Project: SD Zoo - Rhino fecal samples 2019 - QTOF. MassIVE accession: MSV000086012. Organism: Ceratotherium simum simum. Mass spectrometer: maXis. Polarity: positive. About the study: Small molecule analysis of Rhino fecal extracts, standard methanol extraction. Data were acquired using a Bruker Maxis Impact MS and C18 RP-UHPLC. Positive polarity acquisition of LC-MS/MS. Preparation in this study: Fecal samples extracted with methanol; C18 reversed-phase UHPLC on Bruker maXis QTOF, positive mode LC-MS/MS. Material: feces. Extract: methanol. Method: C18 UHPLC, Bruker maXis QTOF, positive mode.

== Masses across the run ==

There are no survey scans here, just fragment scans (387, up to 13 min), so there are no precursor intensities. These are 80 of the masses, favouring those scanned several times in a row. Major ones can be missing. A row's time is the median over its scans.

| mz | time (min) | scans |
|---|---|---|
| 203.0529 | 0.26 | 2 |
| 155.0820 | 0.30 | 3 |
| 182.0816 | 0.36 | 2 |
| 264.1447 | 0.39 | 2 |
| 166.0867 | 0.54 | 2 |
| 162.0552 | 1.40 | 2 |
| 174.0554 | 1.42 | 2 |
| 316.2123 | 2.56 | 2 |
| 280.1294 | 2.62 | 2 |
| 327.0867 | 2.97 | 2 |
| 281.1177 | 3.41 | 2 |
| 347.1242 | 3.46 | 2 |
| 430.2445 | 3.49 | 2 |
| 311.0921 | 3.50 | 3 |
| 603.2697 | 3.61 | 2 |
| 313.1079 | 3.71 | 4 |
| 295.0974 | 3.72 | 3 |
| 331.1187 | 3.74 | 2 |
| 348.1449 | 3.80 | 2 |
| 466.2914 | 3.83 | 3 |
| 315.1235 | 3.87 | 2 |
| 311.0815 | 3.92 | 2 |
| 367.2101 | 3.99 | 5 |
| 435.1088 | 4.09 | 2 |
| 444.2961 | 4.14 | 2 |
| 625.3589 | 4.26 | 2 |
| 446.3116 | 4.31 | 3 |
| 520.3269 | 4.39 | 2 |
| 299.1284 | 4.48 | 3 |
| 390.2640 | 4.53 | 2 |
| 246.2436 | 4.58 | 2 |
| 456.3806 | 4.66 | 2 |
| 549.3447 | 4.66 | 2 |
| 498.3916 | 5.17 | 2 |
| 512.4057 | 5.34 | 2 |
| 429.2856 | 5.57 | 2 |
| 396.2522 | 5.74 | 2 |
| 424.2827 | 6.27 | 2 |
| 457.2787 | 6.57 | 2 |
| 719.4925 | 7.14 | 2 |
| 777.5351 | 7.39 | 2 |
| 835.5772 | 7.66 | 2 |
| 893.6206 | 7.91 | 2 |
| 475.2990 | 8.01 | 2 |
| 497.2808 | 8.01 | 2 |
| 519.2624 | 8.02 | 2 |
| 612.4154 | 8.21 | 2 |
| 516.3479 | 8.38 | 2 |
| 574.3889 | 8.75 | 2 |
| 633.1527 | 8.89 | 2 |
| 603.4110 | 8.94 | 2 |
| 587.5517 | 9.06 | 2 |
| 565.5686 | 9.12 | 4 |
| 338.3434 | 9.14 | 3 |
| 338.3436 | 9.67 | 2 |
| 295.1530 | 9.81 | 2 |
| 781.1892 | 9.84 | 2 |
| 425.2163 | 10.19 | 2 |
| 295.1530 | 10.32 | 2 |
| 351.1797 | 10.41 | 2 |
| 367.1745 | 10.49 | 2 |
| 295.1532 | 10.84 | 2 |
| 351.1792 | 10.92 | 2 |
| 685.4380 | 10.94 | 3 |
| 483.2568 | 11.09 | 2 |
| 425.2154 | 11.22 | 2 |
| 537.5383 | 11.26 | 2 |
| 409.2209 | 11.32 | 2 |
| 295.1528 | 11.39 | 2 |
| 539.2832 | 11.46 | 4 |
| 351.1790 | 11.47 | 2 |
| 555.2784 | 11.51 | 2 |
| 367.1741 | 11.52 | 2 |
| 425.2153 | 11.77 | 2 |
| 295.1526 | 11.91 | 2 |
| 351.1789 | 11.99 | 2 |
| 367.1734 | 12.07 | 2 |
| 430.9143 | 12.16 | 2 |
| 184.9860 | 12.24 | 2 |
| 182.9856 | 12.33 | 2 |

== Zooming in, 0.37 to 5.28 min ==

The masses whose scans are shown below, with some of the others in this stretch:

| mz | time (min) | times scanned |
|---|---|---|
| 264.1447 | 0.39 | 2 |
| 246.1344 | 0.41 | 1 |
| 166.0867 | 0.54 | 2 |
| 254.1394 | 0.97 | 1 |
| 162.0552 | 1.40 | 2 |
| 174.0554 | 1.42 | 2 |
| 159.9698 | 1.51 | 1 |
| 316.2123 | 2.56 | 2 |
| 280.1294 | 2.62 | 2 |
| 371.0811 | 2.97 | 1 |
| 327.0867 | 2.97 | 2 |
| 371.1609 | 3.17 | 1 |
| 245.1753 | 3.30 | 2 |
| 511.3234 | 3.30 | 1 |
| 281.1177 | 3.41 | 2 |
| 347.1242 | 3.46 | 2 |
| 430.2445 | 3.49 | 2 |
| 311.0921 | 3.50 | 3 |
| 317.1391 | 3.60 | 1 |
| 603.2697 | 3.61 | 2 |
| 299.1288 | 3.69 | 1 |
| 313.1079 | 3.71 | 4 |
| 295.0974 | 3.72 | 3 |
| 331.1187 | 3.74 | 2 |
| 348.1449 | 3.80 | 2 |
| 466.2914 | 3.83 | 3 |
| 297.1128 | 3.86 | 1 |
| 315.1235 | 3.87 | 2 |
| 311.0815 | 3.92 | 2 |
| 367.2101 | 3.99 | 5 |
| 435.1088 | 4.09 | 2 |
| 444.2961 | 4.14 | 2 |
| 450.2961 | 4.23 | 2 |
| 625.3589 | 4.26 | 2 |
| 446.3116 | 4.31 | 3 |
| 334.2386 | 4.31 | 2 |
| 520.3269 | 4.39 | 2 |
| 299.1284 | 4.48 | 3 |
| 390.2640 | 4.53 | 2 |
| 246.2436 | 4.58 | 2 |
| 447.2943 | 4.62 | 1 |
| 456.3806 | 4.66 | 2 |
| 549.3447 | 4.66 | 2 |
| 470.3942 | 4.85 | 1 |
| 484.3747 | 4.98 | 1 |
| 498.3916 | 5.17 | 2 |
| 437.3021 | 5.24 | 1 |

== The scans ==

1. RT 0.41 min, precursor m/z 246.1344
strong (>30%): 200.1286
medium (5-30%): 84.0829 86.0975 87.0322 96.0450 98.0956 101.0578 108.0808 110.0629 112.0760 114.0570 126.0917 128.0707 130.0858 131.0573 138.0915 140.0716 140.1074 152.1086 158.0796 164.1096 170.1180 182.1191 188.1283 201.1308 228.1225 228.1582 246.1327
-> The ion is C11H20NO5+. Estimated probability 0.96. Class: Carboxylic acids and derivatives.
Fragment ions: 86.0975: C5H12N+ | 96.0450: C5H6NO+ | 108.0808: C7H10N+ | 112.0760: C6H10NO+ | 126.0917: C7H12NO+ | 128.0707: C6H10NO2+ | 130.0858: C6H12NO2+ | 138.0915: C8H12NO+ | 140.0716: C7H10NO2+ | 140.1074: C8H14NO+ | 152.1086: C9H14NO+ loss of C2H6O4 | 170.1180: C9H16NO2+ loss of C2H4O3 | 182.1191: C10H16NO2+ loss of CH2O2 + H2O | 188.1283: C9H18NO3+ loss of C2H2O2 | 200.1286: C10H18NO3+ loss of CH2O2 | 246.1327: precursor

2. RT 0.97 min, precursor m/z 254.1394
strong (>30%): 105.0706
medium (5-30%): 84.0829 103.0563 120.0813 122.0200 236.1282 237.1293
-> Ion C13H20NO4+, likely [M+H]+ of C13H19NO4; structure open. Estimated probability 0.94. Class: Benzene and substituted derivatives.
Fragment ions: 105.0706: C8H9+ | 120.0813: C8H10N+ | 236.1282: C13H18NO3+ loss of H2O

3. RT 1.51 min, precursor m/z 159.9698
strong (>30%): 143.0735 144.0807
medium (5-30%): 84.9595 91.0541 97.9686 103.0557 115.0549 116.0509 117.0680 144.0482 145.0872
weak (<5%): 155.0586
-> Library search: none. No confident formula.

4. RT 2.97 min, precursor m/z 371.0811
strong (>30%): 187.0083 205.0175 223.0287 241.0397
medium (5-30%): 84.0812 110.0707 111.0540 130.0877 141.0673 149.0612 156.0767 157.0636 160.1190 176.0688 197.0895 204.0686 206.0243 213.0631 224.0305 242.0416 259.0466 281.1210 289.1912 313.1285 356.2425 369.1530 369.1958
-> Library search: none. Candidate ion formulas, none certain: C17H15N4O4S+, score 0.38. By mass alone: 156.0767 C6H10N3O2+, 130.0877 C6H12NO2+, 84.0812 C5H10N+.

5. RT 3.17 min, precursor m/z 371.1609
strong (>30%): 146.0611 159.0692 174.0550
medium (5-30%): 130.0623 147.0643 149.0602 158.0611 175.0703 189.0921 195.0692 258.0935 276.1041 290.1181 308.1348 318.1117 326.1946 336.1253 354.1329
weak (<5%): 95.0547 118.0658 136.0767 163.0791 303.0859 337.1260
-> The ion is C20H23N2O5+. Estimated probability 0.90.
Fragment ions: 118.0658: C8H8N+ | 136.0767: C8H10NO+ | 146.0611: C9H8NO+ | 149.0602: C9H9O2+ | 158.0611: C10H8NO+ | 159.0692: C10H9NO+• | 174.0550: C10H8NO2+ | 189.0921: C12H13O2+ | 258.0935: C18H12NO+ | 276.1041: C18H14NO2+ | 290.1181: C19H16NO2+ | 336.1253: C20H18NO4+ loss of H2O + NH3

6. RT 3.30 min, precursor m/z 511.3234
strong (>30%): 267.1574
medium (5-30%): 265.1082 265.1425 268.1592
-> The ion is C26H48NaO8+. Estimated probability 0.98.
Fragment ions: 265.1082: C14H17O5+ | 265.1425: C13H22NaO4+ | 267.1574: C13H24NaO4+

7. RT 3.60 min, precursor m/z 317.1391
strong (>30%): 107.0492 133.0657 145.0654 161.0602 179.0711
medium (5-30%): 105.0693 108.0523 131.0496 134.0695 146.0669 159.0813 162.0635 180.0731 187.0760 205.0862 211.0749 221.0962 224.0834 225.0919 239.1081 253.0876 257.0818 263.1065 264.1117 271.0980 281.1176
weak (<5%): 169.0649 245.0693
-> Ion C18H21O5+, likely [M+H]+ of C18H20O5; structure open. Estimated probability 0.94.
Fragment ions: 107.0492: C7H7O+ | 131.0496: C9H7O+ | 133.0657: C9H9O+ | 145.0654: C10H9O+ | 159.0813: C11H11O+ | 161.0602: C10H9O2+ | 169.0649: C12H9O+ | 179.0711: C10H11O3+ | 187.0760: C12H11O2+ | 205.0862: C12H13O3+ | 221.0962: C16H13O+ | 225.0919: C15H13O2+ loss of C3H8O3 | 239.1081: C16H15O2+ loss of C2H6O3 | 253.0876: C16H13O3+ | 257.0818: C15H13O4+ loss of C3H8O | 263.1065: C18H15O2+ loss of 3 H2O | 271.0980: C16H15O4+ loss of C2H6O | 281.1176: C18H17O3+ loss of 2 H2O

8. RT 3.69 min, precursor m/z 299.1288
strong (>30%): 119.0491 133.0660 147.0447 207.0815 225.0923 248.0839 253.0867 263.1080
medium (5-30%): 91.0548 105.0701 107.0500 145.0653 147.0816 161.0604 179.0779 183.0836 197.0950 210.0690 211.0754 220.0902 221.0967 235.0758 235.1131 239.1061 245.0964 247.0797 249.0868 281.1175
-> Ion C18H19O4+, likely [M+H]+ of C18H18O4; structure open. Estimated probability 0.75.
Fragment ions: 91.0548: C7H7+ | 105.0701: C8H9+ | 107.0500: C7H7O+ | 119.0491: C8H7O+ | 133.0660: C9H9O+ | 145.0653: C10H9O+ | 147.0447: C9H7O2+ | 147.0816: C10H11O+ | 161.0604: C10H9O2+ | 207.0815: C15H11O+ loss of C3H8O3 | 210.0690: C14H10O2+• | 211.0754: C14H11O2+ loss of C4H8O2 | 220.0902: C16H12O+• | 221.0967: C16H13O+ loss of C2H6O3 | 225.0923: C15H13O2+ loss of C3H6O2 | 235.0758: C16H11O2+ | 235.1131: C17H15O+ loss of CH2O2 + H2O | 245.0964: C18H13O+ loss of 3 H2O | 248.0839: C17H12O2+• | 253.0867: C16H13O3+ loss of C2H6O | 263.1080: C18H15O2+ loss of 2 H2O | 281.1175: C18H17O3+ loss of H2O

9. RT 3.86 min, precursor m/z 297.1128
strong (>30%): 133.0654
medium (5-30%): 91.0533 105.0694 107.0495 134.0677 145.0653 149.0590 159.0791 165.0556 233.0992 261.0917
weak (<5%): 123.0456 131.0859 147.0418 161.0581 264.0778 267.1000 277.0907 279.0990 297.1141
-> The ion is C18H17O4+. Estimated probability 1.00.
Candidates for C18H18O5 [M+H-H2O]+, with the chance of each: 4-Hydroxyenterolactone, O=C1OCC(Cc2cccc(O)c2)C1Cc1ccc(O)c(O)c1 (0.24) | 5-Hydroxyenterolactone, O=C1OCC(Cc2cccc(O)c2)C1Cc1cc(O)cc(O)c1 (0.20) | 6-Hydroxyenterolactone, O=C1OCC(Cc2cccc(O)c2)C1Cc1cc(O)ccc1O (0.09) | 2-Hydroxyenterolactone, O=C1OCC(Cc2cccc(O)c2)C1Cc1cccc(O)c1O (0.04) | not listed (0.43)
Fragment ions: 105.0694: C8H9+ | 107.0495: C7H7O+ | 131.0859: C10H11+ | 133.0654: C9H9O+ | 145.0653: C10H9O+ | 165.0556: C9H9O3+ | 261.0917: C18H13O2+ loss of 2 H2O | 297.1141: precursor

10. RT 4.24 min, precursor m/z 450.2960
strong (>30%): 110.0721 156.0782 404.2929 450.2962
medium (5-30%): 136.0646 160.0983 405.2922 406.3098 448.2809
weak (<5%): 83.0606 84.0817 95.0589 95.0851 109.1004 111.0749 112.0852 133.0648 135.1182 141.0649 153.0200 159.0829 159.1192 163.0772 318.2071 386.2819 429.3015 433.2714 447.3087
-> Ion C24H40N3O5+, likely [M+H]+ of C24H39N3O5; structure open. Estimated probability 0.75. Class: Carboxylic acids and derivatives.
Fragment ions: 83.0606: C4H7N2+ | 84.0817: C5H10N+ | 95.0851: C7H11+ | 110.0721: C5H8N3+ | 133.0648: C9H9O+ | 135.1182: C10H15+ | 136.0646: C7H8N2O+• | 156.0782: C6H10N3O2+ | 160.0983: C7H14NO3+ | 318.2071: C19H28NO3+ | 386.2819: C23H36N3O2+ loss of CH2O2 + H2O | 404.2929: C23H38N3O3+ loss of CH2O2 | 406.3098: C23H40N3O3+ loss of CO2 | 433.2714: C24H37N2O5+ loss of NH3 | 450.2962: precursor

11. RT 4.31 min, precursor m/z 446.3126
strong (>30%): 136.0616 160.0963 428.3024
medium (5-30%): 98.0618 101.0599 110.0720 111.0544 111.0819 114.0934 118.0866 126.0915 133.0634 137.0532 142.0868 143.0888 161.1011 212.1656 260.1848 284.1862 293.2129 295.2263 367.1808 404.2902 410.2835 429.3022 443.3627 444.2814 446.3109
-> Tentative composition C23H44NO7+. Another ion of the same compound would help confirm this.

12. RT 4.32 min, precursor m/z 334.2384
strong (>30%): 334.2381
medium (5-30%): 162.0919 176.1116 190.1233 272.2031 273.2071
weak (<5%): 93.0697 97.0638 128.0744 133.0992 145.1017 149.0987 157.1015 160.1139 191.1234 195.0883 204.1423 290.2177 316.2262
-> Ion C20H32NO3+, likely [M+H]+ of C20H31NO3; structure open. This scan alone may not settle the call. Estimated probability 0.75.
Fragment ions: 93.0697: C7H9+ | 145.1017: C11H13+ | 157.1015: C12H13+ | 162.0919: C10H12NO+ | 190.1233: C12H16NO+ | 272.2031: C18H26NO+ loss of C2H6O2 | 334.2381: precursor

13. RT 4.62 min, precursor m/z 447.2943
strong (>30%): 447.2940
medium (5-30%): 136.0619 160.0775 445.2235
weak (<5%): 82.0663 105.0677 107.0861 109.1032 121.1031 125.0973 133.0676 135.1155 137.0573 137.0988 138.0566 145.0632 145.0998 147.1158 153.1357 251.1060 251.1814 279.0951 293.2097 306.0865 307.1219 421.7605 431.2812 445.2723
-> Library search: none. No confident formula. By mass alone: 125.0973 C8H13O+, 107.0861 C8H11+, 82.0663 C5H8N+.

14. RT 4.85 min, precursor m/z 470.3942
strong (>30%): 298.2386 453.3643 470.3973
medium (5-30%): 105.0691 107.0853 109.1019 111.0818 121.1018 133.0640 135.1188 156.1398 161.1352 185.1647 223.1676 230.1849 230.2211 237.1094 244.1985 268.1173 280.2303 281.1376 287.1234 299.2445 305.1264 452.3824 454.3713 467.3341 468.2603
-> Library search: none. No confident formula. By mass alone: 156.1398 C9H18NO+, 121.1018 C9H13+, 111.0818 C7H11O+, 109.1019 C8H13+, 107.0853 C8H11+.

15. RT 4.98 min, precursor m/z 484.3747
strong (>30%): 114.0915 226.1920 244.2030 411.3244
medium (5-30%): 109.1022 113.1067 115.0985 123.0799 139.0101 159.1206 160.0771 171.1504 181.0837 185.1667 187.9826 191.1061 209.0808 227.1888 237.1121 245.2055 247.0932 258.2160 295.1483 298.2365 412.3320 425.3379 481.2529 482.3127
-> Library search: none. Candidate ion formulas, none certain: C26H50N3O5+, score 0.16. By mass alone: 171.1504 C9H19N2O+, 109.1022 C8H13+.

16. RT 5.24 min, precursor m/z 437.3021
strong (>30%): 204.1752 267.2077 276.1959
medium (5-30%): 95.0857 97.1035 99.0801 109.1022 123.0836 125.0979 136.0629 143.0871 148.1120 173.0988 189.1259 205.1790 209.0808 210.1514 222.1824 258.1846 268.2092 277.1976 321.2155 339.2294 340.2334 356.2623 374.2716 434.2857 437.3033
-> Tentative composition C24H41N2O5+. Estimated probability 0.64.
Fragment ions: 95.0857: C7H11+ | 99.0801: C6H11O+ | 109.1022: C8H13+ | 136.0629: C7H8N2O+• | 148.1120: C10H14N+ | 204.1752: C14H22N+ | 209.0808: C11H13O4+ | 267.2077: C15H27N2O2+ | 276.1959: C17H26NO2+ | 339.2294: C18H31N2O4+ loss of C6H10O | 374.2716: C23H36NO3+ loss of CH5NO2 | 437.3033: precursor

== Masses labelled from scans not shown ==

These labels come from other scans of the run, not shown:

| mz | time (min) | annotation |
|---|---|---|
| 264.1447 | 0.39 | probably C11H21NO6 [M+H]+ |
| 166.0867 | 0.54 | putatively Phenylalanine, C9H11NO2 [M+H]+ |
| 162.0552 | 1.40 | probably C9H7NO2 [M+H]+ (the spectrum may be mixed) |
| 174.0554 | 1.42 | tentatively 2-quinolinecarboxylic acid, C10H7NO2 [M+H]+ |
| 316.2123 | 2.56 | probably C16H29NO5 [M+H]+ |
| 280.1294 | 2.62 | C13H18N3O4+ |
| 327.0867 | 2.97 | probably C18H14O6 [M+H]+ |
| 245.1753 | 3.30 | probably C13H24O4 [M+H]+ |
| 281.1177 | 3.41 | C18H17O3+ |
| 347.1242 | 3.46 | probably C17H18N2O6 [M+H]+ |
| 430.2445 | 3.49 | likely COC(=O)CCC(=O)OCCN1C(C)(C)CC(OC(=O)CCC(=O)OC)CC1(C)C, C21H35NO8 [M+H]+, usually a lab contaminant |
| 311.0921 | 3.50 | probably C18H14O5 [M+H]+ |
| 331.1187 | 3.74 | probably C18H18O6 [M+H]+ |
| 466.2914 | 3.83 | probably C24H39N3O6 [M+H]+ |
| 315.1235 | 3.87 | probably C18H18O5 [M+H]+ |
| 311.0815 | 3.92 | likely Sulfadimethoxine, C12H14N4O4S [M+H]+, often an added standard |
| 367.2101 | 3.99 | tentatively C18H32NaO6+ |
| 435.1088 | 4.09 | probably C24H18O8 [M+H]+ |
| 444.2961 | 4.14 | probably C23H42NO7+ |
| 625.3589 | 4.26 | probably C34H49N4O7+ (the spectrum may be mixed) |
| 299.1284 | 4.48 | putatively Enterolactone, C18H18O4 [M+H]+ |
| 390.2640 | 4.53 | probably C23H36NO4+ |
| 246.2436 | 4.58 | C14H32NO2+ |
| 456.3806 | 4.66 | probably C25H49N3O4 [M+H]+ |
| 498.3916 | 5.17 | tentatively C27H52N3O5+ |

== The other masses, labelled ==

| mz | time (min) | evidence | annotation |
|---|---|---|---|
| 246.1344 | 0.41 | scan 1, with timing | probably [M+H-H2O]+ of the molecule that gives 264.1447 (C11H21NO6) |
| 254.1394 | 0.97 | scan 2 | probably C13H19NO4 [M+H]+ |
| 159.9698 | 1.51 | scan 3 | no label |
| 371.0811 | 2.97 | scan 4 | no label |
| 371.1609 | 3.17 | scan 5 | C20H23N2O5+ |
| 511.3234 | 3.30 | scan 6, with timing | probably [2M+Na]+ of the molecule that gives 245.1753 (C13H24O4) |
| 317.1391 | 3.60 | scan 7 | probably C18H20O5 [M+H]+ |
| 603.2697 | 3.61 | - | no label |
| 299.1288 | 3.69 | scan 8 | probably C18H18O4 [M+H]+ |
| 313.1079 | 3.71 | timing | probably [M+H-H2O]+ of the molecule that gives 331.1187 (C18H18O6) |
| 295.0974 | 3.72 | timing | probably [M+H-2H2O]+ of the molecule that gives 331.1187 (C18H18O6) |
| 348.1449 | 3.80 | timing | probably [M+NH4]+ of the molecule that gives 331.1187 (C18H18O6) |
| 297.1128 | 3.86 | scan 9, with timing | probably [M+H-H2O]+ of the molecule that gives 315.1235 (C18H18O5) |
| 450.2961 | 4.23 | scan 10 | probably C24H39N3O5 [M+H]+ |
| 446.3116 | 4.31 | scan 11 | tentatively C23H44NO7+ |
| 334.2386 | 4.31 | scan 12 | probably C20H31NO3 [M+H]+ |
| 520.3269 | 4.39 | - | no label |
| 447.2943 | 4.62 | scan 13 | no label |
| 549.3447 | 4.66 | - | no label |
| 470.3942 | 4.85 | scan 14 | no label |
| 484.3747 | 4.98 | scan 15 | no label |
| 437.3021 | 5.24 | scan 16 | tentatively C24H41N2O5+ |

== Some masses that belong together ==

- At 0.39 min, 2 masses probably come from one molecule, C11H21NO6: 264.1447 [M+H]+ and 246.1344 [M+H-H2O]+.
- At 3.30 min, 2 masses probably come from one molecule, C13H24O4: 245.1753 [M+H]+ and 511.3234 [2M+Na]+.
- At 3.74 min, 4 masses probably come from one molecule, C18H18O6: 331.1187 [M+H]+, 348.1449 [M+NH4]+, 313.1079 [M+H-H2O]+ and 295.0974 [M+H-2H2O]+.
- At 3.87 min, 2 masses probably come from one molecule, C18H18O5: 315.1235 [M+H]+ and 297.1128 [M+H-H2O]+.